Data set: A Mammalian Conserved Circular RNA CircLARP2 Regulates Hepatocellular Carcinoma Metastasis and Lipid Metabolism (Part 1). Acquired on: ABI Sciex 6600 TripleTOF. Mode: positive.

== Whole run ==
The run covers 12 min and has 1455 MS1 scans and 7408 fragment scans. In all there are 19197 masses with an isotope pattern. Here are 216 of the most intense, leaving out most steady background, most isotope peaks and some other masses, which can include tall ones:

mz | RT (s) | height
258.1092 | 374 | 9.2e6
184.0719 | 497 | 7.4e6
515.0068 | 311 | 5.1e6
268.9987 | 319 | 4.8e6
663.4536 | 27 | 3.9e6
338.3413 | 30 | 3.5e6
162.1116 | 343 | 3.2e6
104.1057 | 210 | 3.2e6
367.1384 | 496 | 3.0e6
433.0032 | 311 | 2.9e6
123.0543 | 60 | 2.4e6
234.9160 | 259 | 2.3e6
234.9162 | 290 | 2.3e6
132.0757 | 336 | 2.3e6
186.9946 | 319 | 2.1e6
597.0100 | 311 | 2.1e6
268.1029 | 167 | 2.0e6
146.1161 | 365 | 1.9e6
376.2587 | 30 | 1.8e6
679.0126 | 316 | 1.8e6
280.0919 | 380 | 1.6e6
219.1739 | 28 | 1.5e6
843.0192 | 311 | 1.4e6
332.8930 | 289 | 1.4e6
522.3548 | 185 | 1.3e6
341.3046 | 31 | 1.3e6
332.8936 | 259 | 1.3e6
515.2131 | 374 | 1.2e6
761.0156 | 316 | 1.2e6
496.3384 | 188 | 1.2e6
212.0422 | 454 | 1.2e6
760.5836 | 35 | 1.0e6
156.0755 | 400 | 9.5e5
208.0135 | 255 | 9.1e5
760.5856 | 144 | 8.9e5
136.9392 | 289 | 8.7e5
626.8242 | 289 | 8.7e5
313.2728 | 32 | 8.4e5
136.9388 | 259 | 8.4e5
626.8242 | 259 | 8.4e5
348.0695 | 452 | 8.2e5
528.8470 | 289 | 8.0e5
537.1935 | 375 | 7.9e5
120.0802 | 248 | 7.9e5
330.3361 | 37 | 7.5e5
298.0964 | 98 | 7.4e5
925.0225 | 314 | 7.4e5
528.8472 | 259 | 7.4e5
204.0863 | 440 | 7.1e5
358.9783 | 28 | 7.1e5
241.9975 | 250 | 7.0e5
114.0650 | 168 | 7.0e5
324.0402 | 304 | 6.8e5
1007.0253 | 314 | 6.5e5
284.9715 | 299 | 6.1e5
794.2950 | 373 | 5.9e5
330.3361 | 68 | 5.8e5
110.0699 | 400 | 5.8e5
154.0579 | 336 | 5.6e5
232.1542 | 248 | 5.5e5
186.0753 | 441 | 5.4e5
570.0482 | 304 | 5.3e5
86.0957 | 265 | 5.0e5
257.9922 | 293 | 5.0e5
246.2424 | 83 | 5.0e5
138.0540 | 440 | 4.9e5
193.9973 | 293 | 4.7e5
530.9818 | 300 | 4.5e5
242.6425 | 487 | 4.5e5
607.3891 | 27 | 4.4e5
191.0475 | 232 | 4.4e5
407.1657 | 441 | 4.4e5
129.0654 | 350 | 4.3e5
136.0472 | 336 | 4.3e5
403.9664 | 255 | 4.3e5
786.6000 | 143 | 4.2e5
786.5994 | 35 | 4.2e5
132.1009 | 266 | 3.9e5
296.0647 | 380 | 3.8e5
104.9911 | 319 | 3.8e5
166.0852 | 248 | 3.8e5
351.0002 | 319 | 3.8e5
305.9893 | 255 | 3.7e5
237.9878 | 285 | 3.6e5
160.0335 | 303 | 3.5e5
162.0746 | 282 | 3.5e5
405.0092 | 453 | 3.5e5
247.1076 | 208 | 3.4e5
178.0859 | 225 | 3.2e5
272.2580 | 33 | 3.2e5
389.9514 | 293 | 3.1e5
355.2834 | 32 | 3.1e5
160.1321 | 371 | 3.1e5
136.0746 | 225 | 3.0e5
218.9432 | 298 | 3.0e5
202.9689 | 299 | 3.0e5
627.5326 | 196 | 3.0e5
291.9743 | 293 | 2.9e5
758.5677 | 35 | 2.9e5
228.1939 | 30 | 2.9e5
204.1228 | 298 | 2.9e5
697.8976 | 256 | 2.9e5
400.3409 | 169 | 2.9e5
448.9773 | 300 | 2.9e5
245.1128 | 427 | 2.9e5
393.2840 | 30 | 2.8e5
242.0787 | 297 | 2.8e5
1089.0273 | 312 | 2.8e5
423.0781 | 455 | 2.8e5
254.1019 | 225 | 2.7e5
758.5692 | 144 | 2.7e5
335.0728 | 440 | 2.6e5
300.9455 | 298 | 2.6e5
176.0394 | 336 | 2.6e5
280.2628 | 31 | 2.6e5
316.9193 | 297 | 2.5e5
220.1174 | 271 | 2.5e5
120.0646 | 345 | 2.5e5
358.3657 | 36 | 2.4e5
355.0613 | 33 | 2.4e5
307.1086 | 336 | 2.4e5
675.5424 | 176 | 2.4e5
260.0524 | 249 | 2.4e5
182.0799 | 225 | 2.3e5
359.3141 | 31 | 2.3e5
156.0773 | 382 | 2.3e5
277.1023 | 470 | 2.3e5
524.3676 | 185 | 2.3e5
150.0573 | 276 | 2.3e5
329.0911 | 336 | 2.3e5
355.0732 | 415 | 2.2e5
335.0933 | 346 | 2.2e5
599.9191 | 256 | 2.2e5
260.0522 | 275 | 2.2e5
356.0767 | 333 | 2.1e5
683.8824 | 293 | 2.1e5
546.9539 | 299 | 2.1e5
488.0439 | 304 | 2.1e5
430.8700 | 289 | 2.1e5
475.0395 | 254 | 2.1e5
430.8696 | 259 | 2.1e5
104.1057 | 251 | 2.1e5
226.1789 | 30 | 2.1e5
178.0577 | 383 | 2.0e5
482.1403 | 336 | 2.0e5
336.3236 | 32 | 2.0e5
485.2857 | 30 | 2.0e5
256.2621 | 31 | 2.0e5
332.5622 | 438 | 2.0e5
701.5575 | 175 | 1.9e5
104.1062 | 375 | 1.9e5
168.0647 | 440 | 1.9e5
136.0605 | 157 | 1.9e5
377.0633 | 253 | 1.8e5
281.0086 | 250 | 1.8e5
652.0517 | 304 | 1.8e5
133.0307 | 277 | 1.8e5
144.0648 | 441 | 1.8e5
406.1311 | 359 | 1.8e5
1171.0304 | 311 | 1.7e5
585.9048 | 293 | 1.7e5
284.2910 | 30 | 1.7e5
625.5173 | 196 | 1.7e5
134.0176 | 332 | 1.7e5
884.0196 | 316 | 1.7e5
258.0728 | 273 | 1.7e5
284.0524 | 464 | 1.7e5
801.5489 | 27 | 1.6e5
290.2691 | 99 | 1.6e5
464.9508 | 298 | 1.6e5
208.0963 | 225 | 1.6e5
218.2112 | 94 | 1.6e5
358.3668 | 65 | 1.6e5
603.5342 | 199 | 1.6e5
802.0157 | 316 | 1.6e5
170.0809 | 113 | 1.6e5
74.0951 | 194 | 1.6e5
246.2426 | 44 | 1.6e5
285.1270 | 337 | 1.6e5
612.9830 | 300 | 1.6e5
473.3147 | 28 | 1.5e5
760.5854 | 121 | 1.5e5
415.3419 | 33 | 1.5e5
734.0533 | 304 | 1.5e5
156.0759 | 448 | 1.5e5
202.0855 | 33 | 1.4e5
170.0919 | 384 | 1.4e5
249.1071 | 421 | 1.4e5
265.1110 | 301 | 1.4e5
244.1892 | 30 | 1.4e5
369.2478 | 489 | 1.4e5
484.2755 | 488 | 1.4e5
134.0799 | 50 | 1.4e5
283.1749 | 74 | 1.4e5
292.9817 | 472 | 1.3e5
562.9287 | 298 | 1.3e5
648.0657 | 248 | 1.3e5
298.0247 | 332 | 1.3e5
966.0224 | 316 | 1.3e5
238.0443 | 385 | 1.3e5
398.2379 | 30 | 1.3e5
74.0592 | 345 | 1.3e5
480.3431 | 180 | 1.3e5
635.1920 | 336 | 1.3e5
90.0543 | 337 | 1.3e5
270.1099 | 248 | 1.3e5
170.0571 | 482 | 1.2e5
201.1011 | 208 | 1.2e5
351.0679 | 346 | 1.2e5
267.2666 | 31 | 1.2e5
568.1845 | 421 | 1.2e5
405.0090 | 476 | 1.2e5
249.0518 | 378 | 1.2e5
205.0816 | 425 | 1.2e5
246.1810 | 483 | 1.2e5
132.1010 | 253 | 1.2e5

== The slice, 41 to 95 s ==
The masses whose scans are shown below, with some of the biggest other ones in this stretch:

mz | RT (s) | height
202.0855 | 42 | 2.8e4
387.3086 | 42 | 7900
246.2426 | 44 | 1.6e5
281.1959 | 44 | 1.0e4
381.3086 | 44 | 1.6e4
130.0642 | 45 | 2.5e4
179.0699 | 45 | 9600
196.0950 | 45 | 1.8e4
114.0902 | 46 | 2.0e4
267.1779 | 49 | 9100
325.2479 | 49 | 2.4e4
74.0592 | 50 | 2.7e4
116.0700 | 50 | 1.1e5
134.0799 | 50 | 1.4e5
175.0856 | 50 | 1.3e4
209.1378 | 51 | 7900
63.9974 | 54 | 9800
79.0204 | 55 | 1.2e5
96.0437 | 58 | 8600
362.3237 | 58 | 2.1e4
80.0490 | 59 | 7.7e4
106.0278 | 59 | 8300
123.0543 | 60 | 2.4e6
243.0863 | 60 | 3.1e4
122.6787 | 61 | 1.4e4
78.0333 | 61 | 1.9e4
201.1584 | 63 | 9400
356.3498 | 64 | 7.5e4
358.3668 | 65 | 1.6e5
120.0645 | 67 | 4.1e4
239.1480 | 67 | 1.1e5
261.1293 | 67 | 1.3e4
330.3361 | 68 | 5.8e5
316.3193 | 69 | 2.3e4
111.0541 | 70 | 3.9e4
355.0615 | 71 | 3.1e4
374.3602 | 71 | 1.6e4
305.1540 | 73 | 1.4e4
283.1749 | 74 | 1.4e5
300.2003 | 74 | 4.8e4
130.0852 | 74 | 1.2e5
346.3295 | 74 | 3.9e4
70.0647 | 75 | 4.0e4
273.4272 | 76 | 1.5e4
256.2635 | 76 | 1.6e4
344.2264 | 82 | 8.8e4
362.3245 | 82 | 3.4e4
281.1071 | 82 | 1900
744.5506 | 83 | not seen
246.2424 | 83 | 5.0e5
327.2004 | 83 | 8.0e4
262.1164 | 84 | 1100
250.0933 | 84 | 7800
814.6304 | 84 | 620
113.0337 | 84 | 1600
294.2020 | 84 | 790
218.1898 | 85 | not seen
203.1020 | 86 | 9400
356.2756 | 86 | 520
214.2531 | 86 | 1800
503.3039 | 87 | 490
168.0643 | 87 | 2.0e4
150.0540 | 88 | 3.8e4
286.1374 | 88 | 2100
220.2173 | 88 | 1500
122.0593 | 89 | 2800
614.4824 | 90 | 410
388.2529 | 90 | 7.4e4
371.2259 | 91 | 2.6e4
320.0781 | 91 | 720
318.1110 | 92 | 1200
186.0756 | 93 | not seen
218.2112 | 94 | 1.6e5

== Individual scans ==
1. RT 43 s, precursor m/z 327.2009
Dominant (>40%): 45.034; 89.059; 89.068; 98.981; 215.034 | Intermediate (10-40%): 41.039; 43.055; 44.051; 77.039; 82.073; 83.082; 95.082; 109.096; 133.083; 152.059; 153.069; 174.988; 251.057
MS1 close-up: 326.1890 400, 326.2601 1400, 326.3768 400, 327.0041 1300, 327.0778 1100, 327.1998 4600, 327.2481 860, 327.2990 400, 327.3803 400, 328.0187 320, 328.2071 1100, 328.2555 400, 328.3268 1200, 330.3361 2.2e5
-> Tentatively heptaethylene glycol, OCCOCCOCCOCCOCCOCCOCCO or a related isomer (C14H30O8, [M+H]+).

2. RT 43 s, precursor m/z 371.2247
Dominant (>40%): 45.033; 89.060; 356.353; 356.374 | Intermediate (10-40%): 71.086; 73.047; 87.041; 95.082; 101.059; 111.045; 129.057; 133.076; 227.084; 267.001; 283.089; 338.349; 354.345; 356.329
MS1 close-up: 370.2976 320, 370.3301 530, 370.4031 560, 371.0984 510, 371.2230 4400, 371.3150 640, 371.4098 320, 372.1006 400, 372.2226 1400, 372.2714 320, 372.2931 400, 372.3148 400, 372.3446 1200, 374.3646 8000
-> By mass alone: 111.045 C6H7O2+, 89.060 C4H9O2+, 71.086 C5H11+, 45.033 C2H5O+.

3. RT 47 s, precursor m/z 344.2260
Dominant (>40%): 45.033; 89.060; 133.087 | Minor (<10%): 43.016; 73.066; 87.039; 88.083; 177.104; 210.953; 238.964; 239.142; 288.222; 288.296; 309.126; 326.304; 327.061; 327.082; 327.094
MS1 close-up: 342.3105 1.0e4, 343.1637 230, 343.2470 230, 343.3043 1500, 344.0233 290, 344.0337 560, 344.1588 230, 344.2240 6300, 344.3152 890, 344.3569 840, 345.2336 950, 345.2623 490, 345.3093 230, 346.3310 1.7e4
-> The ion is C14H34NO8+. Class: Organooxygen compounds. This scan alone may not settle the call.
Fragment ions:
- 45.033 C2H5O+
- 89.060 C4H9O2+

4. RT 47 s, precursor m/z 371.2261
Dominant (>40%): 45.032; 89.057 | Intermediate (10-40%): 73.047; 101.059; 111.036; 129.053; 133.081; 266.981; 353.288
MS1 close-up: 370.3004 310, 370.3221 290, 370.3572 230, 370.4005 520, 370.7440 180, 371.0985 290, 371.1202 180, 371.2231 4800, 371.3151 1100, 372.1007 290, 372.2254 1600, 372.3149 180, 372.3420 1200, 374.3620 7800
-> Tentative composition C16H35O9+. Some main peaks are unassigned, so the spectrum may be mixed.

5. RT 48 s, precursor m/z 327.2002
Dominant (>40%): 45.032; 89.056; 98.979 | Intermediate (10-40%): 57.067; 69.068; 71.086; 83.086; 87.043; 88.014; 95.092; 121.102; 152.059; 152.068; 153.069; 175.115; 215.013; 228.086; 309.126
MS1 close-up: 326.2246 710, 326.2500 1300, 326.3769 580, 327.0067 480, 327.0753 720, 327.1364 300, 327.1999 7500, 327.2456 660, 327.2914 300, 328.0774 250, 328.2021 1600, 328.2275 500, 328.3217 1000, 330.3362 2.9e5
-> The ion is C14H31O8+. This scan alone may not settle the call.

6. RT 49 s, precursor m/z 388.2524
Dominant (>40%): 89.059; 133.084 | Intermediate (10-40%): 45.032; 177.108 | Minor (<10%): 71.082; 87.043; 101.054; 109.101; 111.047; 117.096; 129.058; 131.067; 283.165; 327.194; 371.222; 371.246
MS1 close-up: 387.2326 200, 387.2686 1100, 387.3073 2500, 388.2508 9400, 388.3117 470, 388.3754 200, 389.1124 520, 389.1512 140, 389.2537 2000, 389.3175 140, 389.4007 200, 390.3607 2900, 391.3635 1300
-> Likely Octaethylene glycol, OCCOCCOCCOCCOCCOCCOCCOCCO (C16H34O9, [M+NH4]+). Class: Organooxygen compounds.
Fragment ions:
- 45.032 C2H5O+
- 87.043 C4H7O2+
- 89.059 C4H9O2+ from *CCOCCO
- 133.084 C6H13O3+ from *CCOCCOCCO
Structure candidates for C16H34O9 [M+NH4]+, most likely first:
- 0.86 Octaethylene glycol, OCCOCCOCCOCCOCCOCCOCCOCCO
- 0.14 something else

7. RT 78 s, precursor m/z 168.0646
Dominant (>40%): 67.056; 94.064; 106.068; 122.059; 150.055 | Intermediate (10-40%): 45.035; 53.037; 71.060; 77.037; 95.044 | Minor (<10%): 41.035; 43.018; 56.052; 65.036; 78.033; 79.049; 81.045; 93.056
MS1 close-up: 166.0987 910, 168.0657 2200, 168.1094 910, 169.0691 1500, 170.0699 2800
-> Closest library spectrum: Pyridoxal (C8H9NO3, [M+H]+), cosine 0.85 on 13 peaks; too weak to name it. Neutral losses: CH2O2 to 122.059, C2H2O3 to 94.064.

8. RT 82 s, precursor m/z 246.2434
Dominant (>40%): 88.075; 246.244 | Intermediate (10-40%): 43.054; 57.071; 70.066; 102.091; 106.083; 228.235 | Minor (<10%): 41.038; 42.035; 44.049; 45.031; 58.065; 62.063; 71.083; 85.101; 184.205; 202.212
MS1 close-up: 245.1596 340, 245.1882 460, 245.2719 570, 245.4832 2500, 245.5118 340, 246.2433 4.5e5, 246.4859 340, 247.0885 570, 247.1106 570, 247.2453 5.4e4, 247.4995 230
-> The ion is C14H32NO2+.
Fragment ions:
- 41.038 C3H5+
- 43.054 C3H7+
- 57.071 C4H9+
- 85.101 C6H13+
- 246.244 C14H32NO2+ (precursor)

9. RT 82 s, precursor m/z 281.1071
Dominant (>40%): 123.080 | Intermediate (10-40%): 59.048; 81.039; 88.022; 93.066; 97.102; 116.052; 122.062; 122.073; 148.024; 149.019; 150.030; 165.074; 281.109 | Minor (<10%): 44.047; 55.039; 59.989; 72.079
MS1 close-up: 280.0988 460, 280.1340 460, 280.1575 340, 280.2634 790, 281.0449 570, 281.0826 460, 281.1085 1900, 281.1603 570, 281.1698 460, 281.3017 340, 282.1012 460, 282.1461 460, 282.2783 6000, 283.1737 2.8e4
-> [M+H]+ of C12H16N4O2S; best candidate, uncertain: Cc1ncc(Cn2c(C)c(CCO)sc2=O)c(N)n1. This scan alone may not settle the call. The spectrum may be mixed.
Fragment ions:
- 59.048 C3H7O+
- 59.989 CH2NS+
- 72.079 C4H10N+
- 88.022 C3H6NS+
- 93.066 C2H9N2O2+
- 97.102 C7H13+
- 116.052 C5H10NS+
- 122.062 C4H12NOS+
- 123.080 C8H11O+
- 150.030 C6H4N3O2+
- 165.074 C10H13S+
- 281.109 C12H17N4O2S+ (precursor)
Structure candidates for C12H16N4O2S [M+H]+, most likely first:
- 0.53 Cc1ncc(Cn2c(C)c(CCO)sc2=O)c(N)n1
- 0.47 something else

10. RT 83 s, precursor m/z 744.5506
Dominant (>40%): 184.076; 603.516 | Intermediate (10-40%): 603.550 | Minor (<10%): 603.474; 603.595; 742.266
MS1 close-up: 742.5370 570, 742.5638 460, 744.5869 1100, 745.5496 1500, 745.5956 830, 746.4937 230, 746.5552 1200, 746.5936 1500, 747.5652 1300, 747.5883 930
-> C41H79NO8P+; most likely C41H78NO8P as [M+H]+. No structure assigned. Class: Glycerophospholipids.
Fragment ions:
- 184.076 C12H10NO+
- 603.474 C34H68O6P+

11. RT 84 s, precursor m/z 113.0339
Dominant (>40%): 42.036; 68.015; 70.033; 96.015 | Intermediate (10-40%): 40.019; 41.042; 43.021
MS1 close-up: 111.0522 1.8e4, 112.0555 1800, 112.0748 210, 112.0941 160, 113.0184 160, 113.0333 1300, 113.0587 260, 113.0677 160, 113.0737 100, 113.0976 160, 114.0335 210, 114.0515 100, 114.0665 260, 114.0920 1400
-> The ion is C4H5N2O2+. Some main peaks are unassigned, so the spectrum may be mixed.

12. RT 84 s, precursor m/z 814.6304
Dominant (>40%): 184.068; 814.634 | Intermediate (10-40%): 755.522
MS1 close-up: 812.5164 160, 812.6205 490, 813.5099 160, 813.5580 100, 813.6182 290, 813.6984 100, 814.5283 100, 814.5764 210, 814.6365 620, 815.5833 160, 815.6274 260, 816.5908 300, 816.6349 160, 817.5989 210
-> Tentative composition C46H89NO8P+. This scan alone may not settle the call.

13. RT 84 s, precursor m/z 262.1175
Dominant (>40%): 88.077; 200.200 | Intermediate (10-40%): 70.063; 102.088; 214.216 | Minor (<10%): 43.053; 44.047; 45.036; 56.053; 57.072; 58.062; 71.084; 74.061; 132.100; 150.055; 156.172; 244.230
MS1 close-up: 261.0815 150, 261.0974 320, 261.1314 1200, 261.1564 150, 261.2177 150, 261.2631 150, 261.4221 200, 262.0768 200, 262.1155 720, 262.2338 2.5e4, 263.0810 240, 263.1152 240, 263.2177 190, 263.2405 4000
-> By mass alone: 71.084 C5H11+, 43.053 C3H7+. The spectrum may be mixed.

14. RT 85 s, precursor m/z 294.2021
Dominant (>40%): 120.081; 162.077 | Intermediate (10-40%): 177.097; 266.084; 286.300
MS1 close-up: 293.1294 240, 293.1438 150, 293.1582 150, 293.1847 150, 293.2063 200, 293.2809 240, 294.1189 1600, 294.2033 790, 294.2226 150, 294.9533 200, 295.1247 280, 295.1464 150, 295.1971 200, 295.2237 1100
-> Ranked ion formulas (unconfirmed): C12H28N3O5+ 0.12. By mass alone: 120.081 C8H10N+. The spectrum may be mixed.

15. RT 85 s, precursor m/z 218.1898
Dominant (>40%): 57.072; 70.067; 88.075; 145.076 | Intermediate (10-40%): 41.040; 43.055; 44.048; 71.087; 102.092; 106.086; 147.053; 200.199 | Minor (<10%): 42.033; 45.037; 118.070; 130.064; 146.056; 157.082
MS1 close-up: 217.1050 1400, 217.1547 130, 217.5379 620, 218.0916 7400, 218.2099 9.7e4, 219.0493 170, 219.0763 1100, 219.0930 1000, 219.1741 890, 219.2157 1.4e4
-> By mass alone: 44.048 C2H6N+, 43.055 C3H7+, 42.033 C2H4N+, 41.040 C3H5+.

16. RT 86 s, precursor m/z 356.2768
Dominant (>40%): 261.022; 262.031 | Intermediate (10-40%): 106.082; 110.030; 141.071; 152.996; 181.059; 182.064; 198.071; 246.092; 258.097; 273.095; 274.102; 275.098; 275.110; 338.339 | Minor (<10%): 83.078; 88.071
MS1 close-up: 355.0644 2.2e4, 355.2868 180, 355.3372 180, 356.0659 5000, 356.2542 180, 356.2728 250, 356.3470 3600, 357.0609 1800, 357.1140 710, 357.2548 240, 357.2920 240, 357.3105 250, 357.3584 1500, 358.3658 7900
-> The ion is C18H39NNaO4+. Another ion of the same compound would help confirm this. Some main peaks are unassigned, so the spectrum may be mixed.

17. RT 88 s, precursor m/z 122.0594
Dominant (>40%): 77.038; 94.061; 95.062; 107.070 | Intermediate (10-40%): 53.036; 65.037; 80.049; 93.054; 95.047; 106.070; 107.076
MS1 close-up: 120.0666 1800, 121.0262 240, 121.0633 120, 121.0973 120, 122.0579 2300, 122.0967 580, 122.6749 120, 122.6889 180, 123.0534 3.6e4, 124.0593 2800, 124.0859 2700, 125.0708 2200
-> The ion is C7H8NO+. May be an in-source fragment. Some main peaks are unassigned, so the spectrum may be mixed.

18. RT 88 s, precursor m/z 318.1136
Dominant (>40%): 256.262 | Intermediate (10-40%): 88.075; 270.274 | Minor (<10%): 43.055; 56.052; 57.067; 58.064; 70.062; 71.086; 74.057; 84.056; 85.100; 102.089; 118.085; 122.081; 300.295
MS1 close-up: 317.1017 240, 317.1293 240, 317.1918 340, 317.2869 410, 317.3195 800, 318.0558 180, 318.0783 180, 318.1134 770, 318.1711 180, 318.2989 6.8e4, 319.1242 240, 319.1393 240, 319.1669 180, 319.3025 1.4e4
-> By mass alone: 88.075 C4H10NO+, 71.086 C5H11+. The spectrum may be mixed.

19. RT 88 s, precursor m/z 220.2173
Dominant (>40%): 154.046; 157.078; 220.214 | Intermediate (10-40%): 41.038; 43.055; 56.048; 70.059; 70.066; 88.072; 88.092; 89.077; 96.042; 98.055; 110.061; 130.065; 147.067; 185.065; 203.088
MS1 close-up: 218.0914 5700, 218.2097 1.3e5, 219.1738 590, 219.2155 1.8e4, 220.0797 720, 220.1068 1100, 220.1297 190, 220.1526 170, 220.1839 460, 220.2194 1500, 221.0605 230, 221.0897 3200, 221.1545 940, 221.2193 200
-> No annotation. The spectrum may be mixed.

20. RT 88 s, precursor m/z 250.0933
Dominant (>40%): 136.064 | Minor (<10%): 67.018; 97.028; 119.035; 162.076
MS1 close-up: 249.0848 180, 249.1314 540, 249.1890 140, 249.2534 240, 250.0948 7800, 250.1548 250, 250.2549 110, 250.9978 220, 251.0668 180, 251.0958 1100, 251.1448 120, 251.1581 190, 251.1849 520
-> The ion is C10H12N5O3+.
Fragment ions:
- 67.018 C4H3O+
- 97.028 C5H5O2+

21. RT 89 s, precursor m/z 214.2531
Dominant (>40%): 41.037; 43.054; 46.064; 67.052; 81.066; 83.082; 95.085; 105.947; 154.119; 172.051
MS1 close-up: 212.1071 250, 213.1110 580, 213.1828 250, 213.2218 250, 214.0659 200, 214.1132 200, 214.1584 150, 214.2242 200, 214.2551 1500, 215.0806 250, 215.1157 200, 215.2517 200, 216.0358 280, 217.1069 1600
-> C14H32N+; most likely C14H31N as [M+H]+. No structure assigned.

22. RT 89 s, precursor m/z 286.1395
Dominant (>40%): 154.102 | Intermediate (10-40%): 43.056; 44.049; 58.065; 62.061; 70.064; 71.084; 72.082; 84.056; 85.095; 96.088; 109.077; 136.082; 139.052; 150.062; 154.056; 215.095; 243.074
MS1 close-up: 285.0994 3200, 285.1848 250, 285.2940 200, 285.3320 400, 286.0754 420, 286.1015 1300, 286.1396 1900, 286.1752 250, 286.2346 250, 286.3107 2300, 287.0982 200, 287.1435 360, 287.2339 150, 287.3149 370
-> By mass alone: 109.077 C6H9N2+, 72.082 C4H10N+, 71.084 C5H11+, 70.064 C4H8N+, 62.061 C2H8NO+, 58.065 C3H8N+, 44.049 C2H6N+. The spectrum may be mixed.

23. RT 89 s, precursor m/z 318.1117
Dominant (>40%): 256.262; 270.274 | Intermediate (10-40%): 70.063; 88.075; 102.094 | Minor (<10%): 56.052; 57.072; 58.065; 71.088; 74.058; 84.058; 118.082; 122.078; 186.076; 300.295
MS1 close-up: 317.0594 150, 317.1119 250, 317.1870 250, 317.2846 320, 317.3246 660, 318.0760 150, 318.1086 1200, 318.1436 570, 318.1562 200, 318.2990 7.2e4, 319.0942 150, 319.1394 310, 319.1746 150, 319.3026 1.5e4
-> By mass alone: 88.075 C4H10NO+, 58.065 C3H8N+. The spectrum may be mixed.

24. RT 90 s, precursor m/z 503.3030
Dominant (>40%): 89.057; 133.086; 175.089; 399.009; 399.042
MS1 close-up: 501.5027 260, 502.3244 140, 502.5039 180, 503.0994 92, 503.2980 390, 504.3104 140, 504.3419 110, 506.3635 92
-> Tentative composition C22H47O12+. Some main peaks are unassigned, so the spectrum may be mixed.

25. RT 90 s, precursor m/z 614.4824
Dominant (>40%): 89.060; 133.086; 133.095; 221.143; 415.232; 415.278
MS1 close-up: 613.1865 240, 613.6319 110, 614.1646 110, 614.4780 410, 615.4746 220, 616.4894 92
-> Tentative composition C31H68NO10+.

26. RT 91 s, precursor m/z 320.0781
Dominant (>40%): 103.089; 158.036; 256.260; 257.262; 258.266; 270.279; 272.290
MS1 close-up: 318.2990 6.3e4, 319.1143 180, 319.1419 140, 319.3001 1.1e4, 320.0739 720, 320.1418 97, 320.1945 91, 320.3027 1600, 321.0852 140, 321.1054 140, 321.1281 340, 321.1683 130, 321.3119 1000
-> The ion is C11H15N5NaO3S+. Another ion of the same compound would help confirm this. Some main peaks are unassigned, so the spectrum may be mixed.

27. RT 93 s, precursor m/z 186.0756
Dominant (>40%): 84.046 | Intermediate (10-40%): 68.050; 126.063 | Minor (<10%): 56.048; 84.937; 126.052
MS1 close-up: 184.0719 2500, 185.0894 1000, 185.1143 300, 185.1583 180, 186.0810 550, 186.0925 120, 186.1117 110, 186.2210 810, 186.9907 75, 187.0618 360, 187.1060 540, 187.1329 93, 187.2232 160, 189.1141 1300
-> Tentative composition C8H12NO4+. This scan alone may not settle the call.
Fragment ions:
- 68.050 C4H6N+
- 84.046 C4H6NO+

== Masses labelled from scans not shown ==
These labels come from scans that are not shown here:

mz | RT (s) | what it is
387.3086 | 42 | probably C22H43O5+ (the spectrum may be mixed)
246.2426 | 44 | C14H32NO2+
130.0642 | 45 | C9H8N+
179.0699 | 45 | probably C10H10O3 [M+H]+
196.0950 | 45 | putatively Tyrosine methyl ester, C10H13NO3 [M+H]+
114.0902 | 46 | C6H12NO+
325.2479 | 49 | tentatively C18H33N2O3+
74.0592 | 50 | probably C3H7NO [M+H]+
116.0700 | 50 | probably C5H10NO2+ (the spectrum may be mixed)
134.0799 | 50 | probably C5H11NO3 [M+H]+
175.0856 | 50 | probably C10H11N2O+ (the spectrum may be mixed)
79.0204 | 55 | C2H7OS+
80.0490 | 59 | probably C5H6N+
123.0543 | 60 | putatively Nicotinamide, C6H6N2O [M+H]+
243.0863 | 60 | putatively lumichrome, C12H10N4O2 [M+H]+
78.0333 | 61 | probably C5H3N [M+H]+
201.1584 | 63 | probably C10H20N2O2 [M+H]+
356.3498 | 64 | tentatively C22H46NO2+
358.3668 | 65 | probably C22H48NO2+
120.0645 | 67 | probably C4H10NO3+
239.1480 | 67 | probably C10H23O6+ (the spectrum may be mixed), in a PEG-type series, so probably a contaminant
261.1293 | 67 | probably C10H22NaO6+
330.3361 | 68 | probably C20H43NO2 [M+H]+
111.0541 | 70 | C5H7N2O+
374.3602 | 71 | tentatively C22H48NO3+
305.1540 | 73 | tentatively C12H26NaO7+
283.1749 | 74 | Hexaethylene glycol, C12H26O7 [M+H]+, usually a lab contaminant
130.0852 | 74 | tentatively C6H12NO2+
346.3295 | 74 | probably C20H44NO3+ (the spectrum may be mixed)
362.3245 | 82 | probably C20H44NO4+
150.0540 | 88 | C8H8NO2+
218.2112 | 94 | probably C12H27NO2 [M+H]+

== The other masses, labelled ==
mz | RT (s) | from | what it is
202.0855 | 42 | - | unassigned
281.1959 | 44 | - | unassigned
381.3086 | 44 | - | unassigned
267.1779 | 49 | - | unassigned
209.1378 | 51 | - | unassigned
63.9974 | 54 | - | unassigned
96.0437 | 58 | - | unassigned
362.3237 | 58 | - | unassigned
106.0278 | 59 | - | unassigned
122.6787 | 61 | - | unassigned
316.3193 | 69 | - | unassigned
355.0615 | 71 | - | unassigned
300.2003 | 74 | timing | probably [M+NH4]+ of the molecule that gives 283.1749 (Hexaethylene glycol), usually a lab contaminant
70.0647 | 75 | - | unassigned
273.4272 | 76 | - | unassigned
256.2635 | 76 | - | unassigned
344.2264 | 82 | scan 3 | probably C14H34NO8+
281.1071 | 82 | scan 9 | tentatively Cc1ncc(Cn2c(C)c(CCO)sc2=O)c(N)n1, C12H16N4O2S [M+H]+ (the spectrum may be mixed)
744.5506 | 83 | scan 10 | probably C41H78NO8P [M+H]+ (not in the survey scan, so doubtful)
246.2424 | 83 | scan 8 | C14H32NO2+
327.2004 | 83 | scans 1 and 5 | tentatively heptaethylene glycol or an isomer, C14H30O8 [M+H]+, usually a lab contaminant
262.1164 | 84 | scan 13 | unassigned
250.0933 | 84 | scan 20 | C10H12N5O3+
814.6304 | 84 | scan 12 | tentatively C46H89NO8P+
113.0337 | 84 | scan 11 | probably C4H5N2O2+ (the spectrum may be mixed)
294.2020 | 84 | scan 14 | unassigned
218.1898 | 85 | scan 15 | unassigned
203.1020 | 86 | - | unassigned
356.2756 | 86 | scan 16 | probably C18H39NNaO4+ (the spectrum may be mixed)
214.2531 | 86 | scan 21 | probably C14H31N [M+H]+
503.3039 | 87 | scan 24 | tentatively C22H47O12+ (the spectrum may be mixed)
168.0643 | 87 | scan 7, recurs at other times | unassigned (perhaps background, or a peak's tail)
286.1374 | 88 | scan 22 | unassigned
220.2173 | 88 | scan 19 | unassigned
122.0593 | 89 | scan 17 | probably C7H8NO+ (the spectrum may be mixed)
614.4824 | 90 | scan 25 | tentatively C31H68NO10+
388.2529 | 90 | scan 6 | likely Octaethylene glycol, C16H34O9 [M+NH4]+, usually a lab contaminant
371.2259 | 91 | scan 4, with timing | probably [M+H]+ of the molecule that gives 388.2529 (likely Octaethylene glycol), usually a lab contaminant
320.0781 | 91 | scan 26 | probably C11H15N5NaO3S+ (the spectrum may be mixed)
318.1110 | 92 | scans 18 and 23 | unassigned
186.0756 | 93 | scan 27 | tentatively C8H12NO4+ (not in the survey scan, so doubtful)

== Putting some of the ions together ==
- At 74 s, 2 masses probably come from one molecule, Hexaethylene glycol (C12H26O7), usually a lab contaminant: 283.1749 [M+H]+ and 300.2003 [M+NH4]+.
- At 90 s, 2 masses probably come from one molecule, likely Octaethylene glycol (C16H34O9), usually a lab contaminant: 388.2529 [M+NH4]+ and 371.2259 [M+H]+.